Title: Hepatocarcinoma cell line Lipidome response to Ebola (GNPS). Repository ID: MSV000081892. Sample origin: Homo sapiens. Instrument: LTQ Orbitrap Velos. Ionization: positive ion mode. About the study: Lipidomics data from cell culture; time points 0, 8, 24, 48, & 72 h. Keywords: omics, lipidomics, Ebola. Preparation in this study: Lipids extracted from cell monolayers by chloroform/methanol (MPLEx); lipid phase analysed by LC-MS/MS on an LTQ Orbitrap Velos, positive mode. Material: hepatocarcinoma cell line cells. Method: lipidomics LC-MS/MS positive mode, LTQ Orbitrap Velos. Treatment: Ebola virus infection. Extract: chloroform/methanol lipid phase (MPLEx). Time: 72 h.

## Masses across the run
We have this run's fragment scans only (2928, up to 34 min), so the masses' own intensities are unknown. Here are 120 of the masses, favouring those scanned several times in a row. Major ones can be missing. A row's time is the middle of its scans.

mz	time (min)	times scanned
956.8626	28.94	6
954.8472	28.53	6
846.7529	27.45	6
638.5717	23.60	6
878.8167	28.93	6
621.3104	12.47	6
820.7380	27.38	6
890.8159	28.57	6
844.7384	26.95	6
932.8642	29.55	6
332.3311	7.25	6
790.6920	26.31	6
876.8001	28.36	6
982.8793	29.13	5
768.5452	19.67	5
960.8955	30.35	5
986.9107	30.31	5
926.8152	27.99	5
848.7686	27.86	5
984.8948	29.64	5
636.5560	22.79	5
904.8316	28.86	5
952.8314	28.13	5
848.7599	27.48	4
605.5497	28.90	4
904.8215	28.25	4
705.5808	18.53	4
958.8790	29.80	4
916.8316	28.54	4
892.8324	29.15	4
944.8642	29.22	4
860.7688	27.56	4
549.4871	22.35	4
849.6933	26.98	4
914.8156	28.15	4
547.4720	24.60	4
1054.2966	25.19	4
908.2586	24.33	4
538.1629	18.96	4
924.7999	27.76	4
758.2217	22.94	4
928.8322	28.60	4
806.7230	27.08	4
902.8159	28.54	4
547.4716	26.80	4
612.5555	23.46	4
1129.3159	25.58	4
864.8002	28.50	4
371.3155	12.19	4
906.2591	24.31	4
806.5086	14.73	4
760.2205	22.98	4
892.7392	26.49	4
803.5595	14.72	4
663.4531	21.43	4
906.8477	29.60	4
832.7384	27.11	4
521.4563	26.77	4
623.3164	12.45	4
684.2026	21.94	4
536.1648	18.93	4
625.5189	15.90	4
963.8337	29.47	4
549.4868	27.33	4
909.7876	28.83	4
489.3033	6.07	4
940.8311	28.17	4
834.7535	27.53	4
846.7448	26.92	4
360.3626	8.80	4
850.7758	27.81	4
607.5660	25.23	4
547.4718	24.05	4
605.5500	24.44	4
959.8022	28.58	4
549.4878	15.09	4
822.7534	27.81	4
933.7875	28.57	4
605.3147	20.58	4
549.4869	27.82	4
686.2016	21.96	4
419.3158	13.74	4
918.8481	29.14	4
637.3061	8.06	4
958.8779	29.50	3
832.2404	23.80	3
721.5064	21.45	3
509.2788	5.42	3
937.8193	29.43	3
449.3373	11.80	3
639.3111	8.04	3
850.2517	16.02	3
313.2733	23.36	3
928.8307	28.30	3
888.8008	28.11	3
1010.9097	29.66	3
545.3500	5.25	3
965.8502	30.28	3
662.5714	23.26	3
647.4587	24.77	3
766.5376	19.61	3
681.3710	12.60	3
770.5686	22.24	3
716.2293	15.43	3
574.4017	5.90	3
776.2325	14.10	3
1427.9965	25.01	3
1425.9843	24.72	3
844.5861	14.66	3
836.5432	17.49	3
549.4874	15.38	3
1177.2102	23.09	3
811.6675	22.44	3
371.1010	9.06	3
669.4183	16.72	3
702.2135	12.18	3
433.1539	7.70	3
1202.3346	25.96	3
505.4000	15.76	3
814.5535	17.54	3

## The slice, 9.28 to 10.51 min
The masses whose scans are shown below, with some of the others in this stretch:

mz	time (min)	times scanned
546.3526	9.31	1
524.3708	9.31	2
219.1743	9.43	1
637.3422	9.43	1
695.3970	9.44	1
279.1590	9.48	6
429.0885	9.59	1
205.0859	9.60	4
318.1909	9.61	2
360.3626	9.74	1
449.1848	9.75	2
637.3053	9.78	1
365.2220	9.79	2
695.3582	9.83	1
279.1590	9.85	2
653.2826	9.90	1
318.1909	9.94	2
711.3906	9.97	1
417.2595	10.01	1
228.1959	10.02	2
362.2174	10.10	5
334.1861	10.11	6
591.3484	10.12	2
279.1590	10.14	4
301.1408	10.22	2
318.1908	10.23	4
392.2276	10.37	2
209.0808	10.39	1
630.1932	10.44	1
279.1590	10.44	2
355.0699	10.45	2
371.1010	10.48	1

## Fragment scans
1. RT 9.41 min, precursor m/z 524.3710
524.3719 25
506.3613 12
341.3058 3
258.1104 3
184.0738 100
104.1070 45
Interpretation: Lipid: LPC 18:0 (C26H54NO7P, [M+H]+). Branching and the place of the chain on the backbone are not determined.
Assigned peaks: 524.3719: C26H55NO7P+ (precursor) | 506.3613: C26H53NO6P+ (H2O lost) | 184.0738: C5H15NO4P+ | 104.1070: C5H14NO+

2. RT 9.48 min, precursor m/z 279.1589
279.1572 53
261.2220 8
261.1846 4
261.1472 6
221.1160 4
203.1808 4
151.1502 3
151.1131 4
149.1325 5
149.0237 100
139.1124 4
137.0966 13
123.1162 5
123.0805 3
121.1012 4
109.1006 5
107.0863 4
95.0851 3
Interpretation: C16H23O4+; most likely C16H22O4 as [M+H]+. No structure assigned. Estimated probability 0.97.
Assigned peaks: 279.1572: C16H23O4+ (precursor) | 149.1325: C11H17+ | 149.0237: C8H5O3+ | 139.1124: C9H15O+ | 137.0966: C9H13O+ | 123.1162: C9H15+ | 121.1012: C9H13+ | 109.1006: C8H13+

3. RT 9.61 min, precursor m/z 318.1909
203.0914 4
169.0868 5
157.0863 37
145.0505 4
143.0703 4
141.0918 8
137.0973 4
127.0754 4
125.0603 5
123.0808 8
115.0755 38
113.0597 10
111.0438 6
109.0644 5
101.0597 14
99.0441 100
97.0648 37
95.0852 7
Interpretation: C15H28NO6+; most likely C15H24O6 as [M+NH4]+. No structure assigned. Estimated probability 0.93.
Assigned peaks: 203.0914: C9H15O5+ | 169.0868: C9H13O3+ | 157.0863: C8H13O3+ | 145.0505: C6H9O4+ | 141.0918: C8H13O2+ | 125.0603: C7H9O2+ | 123.0808: C8H11O+ | 115.0755: C6H11O2+ | 113.0597: C6H9O2+ | 111.0438: C6H7O2+ | 109.0644: C7H9O+ | 101.0597: C5H9O2+ | 99.0441: C5H7O2+ | 97.0648: C6H9O+ | 95.0852: C7H11+

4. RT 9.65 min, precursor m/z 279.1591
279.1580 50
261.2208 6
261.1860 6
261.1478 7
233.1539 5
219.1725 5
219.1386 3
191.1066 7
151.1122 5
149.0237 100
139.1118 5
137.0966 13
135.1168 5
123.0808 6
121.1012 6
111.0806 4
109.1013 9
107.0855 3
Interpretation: The ion is C16H23O4+. Estimated probability 1.00.
Assigned peaks: 279.1580: C16H23O4+ (precursor) | 233.1539: C15H21O2+ (CH2O2 lost) | 191.1066: C12H15O2+ (C4H8O2 lost) | 151.1122: C10H15O+ | 149.0237: C8H5O3+ | 139.1118: C9H15O+ | 137.0966: C9H13O+ | 135.1168: C10H15+ | 123.0808: C8H11O+ | 121.1012: C9H13+ | 109.1013: C8H13+

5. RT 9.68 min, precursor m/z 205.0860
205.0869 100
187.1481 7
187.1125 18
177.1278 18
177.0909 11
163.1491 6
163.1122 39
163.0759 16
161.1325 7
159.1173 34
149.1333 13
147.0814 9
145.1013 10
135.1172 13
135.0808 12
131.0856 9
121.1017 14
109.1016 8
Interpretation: Best ion formula, uncertain: C12H13O3+. A better scan would help confirm this.

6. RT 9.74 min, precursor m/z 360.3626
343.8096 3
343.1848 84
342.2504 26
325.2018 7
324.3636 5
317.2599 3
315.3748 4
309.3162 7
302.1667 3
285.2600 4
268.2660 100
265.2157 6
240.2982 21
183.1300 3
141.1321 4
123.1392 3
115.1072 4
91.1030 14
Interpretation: Best ion formula, uncertain: C25H46N+. A better scan would help confirm this.

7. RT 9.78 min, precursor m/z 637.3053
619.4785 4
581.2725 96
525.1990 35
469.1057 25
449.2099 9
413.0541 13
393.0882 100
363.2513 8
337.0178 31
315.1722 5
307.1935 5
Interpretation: Ranked ion formulas (unconfirmed): C28H46N4NaO11+ 0.08.

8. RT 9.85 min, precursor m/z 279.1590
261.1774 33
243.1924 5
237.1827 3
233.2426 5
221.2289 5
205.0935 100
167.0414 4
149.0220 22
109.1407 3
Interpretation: The ion is C16H23O4+. A better scan would help confirm this. Much of the strong signal is not assigned to this ion.

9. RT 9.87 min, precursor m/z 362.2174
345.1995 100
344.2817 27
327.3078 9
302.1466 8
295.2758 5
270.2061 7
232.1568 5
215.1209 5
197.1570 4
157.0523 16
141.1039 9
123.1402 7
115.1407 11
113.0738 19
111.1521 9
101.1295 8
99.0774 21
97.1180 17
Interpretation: The ion is C17H32NO7+. A better scan would help confirm this. Much of the strong signal is not assigned to this ion.

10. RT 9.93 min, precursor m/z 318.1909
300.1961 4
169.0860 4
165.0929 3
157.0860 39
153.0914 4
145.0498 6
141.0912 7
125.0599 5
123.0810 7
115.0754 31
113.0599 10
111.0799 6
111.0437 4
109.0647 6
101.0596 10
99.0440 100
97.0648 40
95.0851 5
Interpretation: C15H28NO6+; most likely C15H24O6 as [M+NH4]+. No structure assigned. Estimated probability 0.92.
Assigned peaks: 157.0860: C8H13O3+ | 153.0914: C9H13O2+ | 145.0498: C6H9O4+ | 141.0912: C8H13O2+ | 125.0599: C7H9O2+ | 123.0810: C8H11O+ | 115.0754: C6H11O2+ | 113.0599: C6H9O2+ | 111.0799: C7H11O+ | 109.0647: C7H9O+ | 101.0596: C5H9O2+ | 99.0440: C5H7O2+ | 97.0648: C6H9O+ | 95.0851: C7H11+

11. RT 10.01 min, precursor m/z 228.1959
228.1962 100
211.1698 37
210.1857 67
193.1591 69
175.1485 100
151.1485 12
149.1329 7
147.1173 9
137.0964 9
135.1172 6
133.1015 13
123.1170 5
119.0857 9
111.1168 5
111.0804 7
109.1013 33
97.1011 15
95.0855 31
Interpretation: The ion is C13H26NO2+. Estimated probability 1.00.
Assigned peaks: 228.1962: C13H26NO2+ (precursor) | 211.1698: C13H23O2+ (NH3 lost) | 210.1857: C13H24NO+ (H2O lost) | 193.1591: C13H21O+ (H2O + NH3 lost) | 175.1485: C13H19+ (2 H2O + NH3 lost) | 151.1485: C11H19+ (C2H7NO2 lost) | 149.1329: C11H17+ | 147.1173: C11H15+ | 135.1172: C10H15+ | 133.1015: C10H13+ | 123.1170: C9H15+ | 119.0857: C9H11+ | 111.1168: C8H15+ | 111.0804: C7H11O+ | 109.1013: C8H13+ | 97.1011: C7H13+ | 95.0855: C7H11+

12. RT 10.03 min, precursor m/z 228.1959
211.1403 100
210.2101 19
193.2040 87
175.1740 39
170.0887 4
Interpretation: The ion is C13H26NO2+. A better scan would help confirm this. Much of the strong signal is not assigned to this ion.

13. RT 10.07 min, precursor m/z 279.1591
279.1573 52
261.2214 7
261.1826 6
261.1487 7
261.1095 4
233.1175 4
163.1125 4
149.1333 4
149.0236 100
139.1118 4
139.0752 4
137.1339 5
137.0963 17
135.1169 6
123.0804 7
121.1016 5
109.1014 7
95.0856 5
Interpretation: The ion is C16H23O4+. Estimated probability 1.00.
Assigned peaks: 279.1573: C16H23O4+ (precursor) | 261.1487: C16H21O3+ (H2O lost) | 233.1175: C14H17O3+ (C2H6O lost) | 149.0236: C8H5O3+ | 139.1118: C9H15O+ | 139.0752: C8H11O2+ | 137.0963: C9H13O+ | 135.1169: C10H15+ | 123.0804: C8H11O+ | 121.1016: C9H13+ | 109.1014: C8H13+ | 95.0856: C7H11+

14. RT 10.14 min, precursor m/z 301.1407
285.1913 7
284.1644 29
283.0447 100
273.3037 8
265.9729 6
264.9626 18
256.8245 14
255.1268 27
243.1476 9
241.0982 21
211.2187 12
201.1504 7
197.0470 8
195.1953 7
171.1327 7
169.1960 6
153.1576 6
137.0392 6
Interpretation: Best ion formula, uncertain: C16H22NaO4+. A better scan would help confirm this. Much of the strong signal is not assigned to this ion.

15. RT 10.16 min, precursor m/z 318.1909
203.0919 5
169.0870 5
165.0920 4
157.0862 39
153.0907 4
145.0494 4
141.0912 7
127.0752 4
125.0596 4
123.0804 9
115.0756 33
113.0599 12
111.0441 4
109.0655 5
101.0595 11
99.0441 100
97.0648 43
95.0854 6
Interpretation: The ion is C15H28NO6+. Estimated probability 0.99.
Assigned peaks: 203.0919: C9H15O5+ | 169.0870: C9H13O3+ | 157.0862: C8H13O3+ | 141.0912: C8H13O2+ | 127.0752: C7H11O2+ | 123.0804: C8H11O+ | 115.0756: C6H11O2+ | 113.0599: C6H9O2+ | 109.0655: C7H9O+ | 101.0595: C5H9O2+ | 99.0441: C5H7O2+ | 97.0648: C6H9O+ | 95.0854: C7H11+

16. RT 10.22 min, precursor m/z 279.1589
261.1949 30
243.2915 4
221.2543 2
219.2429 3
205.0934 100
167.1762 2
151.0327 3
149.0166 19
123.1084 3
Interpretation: The ion is C16H23O4+. A better scan would help confirm this. Much of the strong signal is not assigned to this ion.

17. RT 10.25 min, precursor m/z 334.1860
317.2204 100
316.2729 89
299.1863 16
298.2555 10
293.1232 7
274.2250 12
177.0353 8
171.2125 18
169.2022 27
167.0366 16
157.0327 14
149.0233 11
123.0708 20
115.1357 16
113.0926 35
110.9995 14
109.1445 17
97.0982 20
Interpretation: The ion is C15H28NO7+. A better scan would help confirm this. Much of the strong signal is not assigned to this ion.

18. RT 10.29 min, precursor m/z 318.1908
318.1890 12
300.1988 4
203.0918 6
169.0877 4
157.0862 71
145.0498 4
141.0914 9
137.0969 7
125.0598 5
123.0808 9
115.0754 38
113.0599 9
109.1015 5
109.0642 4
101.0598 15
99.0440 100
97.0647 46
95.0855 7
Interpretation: The ion is C15H28NO6+. Estimated probability 0.99.
Assigned peaks: 318.1890: C15H28NO6+ (precursor) | 203.0918: C9H15O5+ | 157.0862: C8H13O3+ | 145.0498: C6H9O4+ | 141.0914: C8H13O2+ | 137.0969: C9H13O+ | 125.0598: C7H9O2+ | 123.0808: C8H11O+ | 115.0754: C6H11O2+ | 113.0599: C6H9O2+ | 109.1015: C8H13+ | 109.0642: C7H9O+ | 101.0598: C5H9O2+ | 99.0440: C5H7O2+ | 97.0647: C6H9O+ | 95.0855: C7H11+

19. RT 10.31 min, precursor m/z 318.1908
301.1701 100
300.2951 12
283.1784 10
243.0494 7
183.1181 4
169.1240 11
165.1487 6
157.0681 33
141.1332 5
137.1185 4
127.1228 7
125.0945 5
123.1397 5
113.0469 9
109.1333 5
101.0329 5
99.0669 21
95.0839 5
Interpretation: The ion is C15H28NO6+. A better scan would help confirm this. Much of the strong signal is not assigned to this ion.

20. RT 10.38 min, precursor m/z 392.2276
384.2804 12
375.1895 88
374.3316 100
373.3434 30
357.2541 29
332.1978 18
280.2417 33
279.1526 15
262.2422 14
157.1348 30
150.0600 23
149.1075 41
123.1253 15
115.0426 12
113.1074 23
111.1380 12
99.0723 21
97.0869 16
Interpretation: Small ions: 149.1075 C9H13N2+, 113.1074 C6H13N2+.

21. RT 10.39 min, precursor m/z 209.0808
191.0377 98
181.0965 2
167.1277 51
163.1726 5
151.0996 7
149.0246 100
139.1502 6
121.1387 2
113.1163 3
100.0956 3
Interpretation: Best ion formula, uncertain: C11H13O4+. A better scan would help confirm this. Much of the strong signal is not assigned to this ion.

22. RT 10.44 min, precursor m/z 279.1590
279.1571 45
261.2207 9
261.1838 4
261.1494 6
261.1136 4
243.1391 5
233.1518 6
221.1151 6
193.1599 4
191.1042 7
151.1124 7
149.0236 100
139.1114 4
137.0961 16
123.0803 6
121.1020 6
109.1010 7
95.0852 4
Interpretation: C16H23O4+; most likely C16H22O4 as [M+H]+. No structure assigned. Estimated probability 0.98.
Assigned peaks: 279.1571: C16H23O4+ (precursor) | 261.1494: C16H21O3+ (H2O lost) | 243.1391: C16H19O2+ (2 H2O lost) | 151.1124: C10H15O+ | 149.0236: C8H5O3+ | 139.1114: C9H15O+ | 137.0961: C9H13O+ | 123.0803: C8H11O+ | 121.1020: C9H13+ | 109.1010: C8H13+ | 95.0852: C7H11+

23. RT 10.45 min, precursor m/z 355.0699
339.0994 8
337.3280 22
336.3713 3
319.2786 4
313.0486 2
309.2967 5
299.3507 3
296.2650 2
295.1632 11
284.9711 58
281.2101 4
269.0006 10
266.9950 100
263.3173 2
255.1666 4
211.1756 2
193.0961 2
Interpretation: Likely siloxane background ion. A better scan would help confirm this. Estimated probability 0.93.

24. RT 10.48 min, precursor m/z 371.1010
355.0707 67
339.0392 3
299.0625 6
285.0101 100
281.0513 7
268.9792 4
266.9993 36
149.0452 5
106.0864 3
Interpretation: Likely siloxane background ion. A better scan would help confirm this. Estimated probability 0.91.

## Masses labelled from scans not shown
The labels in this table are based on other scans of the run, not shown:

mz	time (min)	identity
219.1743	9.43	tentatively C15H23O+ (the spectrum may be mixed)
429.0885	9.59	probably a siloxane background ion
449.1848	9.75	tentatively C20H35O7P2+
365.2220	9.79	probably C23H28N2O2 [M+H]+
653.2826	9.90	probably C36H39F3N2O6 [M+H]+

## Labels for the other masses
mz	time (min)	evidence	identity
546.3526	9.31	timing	probably [M+Na]+ of the molecule that gives 524.3708 (LPC 18:0)
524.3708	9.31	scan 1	LPC 18:0, C26H54NO7P [M+H]+
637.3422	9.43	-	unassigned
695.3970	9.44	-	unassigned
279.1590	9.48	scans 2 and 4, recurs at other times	probably C16H22O4 [M+H]+ (perhaps background, or a peak's tail)
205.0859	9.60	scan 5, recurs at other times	tentatively C12H13O3+ (perhaps background, or a peak's tail)
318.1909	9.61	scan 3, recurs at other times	probably C15H24O6 [M+NH4]+ (perhaps background, or a peak's tail)
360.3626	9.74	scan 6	tentatively C25H46N+
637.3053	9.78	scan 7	unassigned
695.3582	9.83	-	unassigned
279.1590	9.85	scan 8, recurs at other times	probably C16H23O4+ (the spectrum may be mixed) (perhaps background, or a peak's tail)
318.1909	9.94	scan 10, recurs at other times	probably C15H24O6 [M+NH4]+ (perhaps background, or a peak's tail)
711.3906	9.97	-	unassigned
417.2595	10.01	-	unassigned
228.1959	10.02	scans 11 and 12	C13H26NO2+
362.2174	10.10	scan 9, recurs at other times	probably C17H32NO7+ (the spectrum may be mixed) (perhaps background, or a peak's tail)
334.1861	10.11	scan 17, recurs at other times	probably C15H28NO7+ (the spectrum may be mixed) (perhaps background, or a peak's tail)
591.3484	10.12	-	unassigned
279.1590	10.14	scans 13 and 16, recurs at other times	C16H23O4+ (perhaps background, or a peak's tail)
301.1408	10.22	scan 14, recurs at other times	tentatively C16H22NaO4+ (the spectrum may be mixed) (perhaps background, or a peak's tail)
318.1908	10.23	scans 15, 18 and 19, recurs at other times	C15H28NO6+ (perhaps background, or a peak's tail)
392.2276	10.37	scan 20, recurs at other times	unassigned (perhaps background, or a peak's tail)
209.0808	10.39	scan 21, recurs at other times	tentatively C11H13O4+ (the spectrum may be mixed) (perhaps background, or a peak's tail)
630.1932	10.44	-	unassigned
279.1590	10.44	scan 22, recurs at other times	probably C16H22O4 [M+H]+ (perhaps background, or a peak's tail)
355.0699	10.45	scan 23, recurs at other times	probably a siloxane background ion (perhaps background, or a peak's tail)
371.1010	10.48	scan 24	probably a siloxane background ion

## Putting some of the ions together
- At 9.31 min, 2 masses probably come from one molecule, LPC 18:0 (C26H54NO7P): 524.3708 [M+H]+ and 546.3526 [M+Na]+.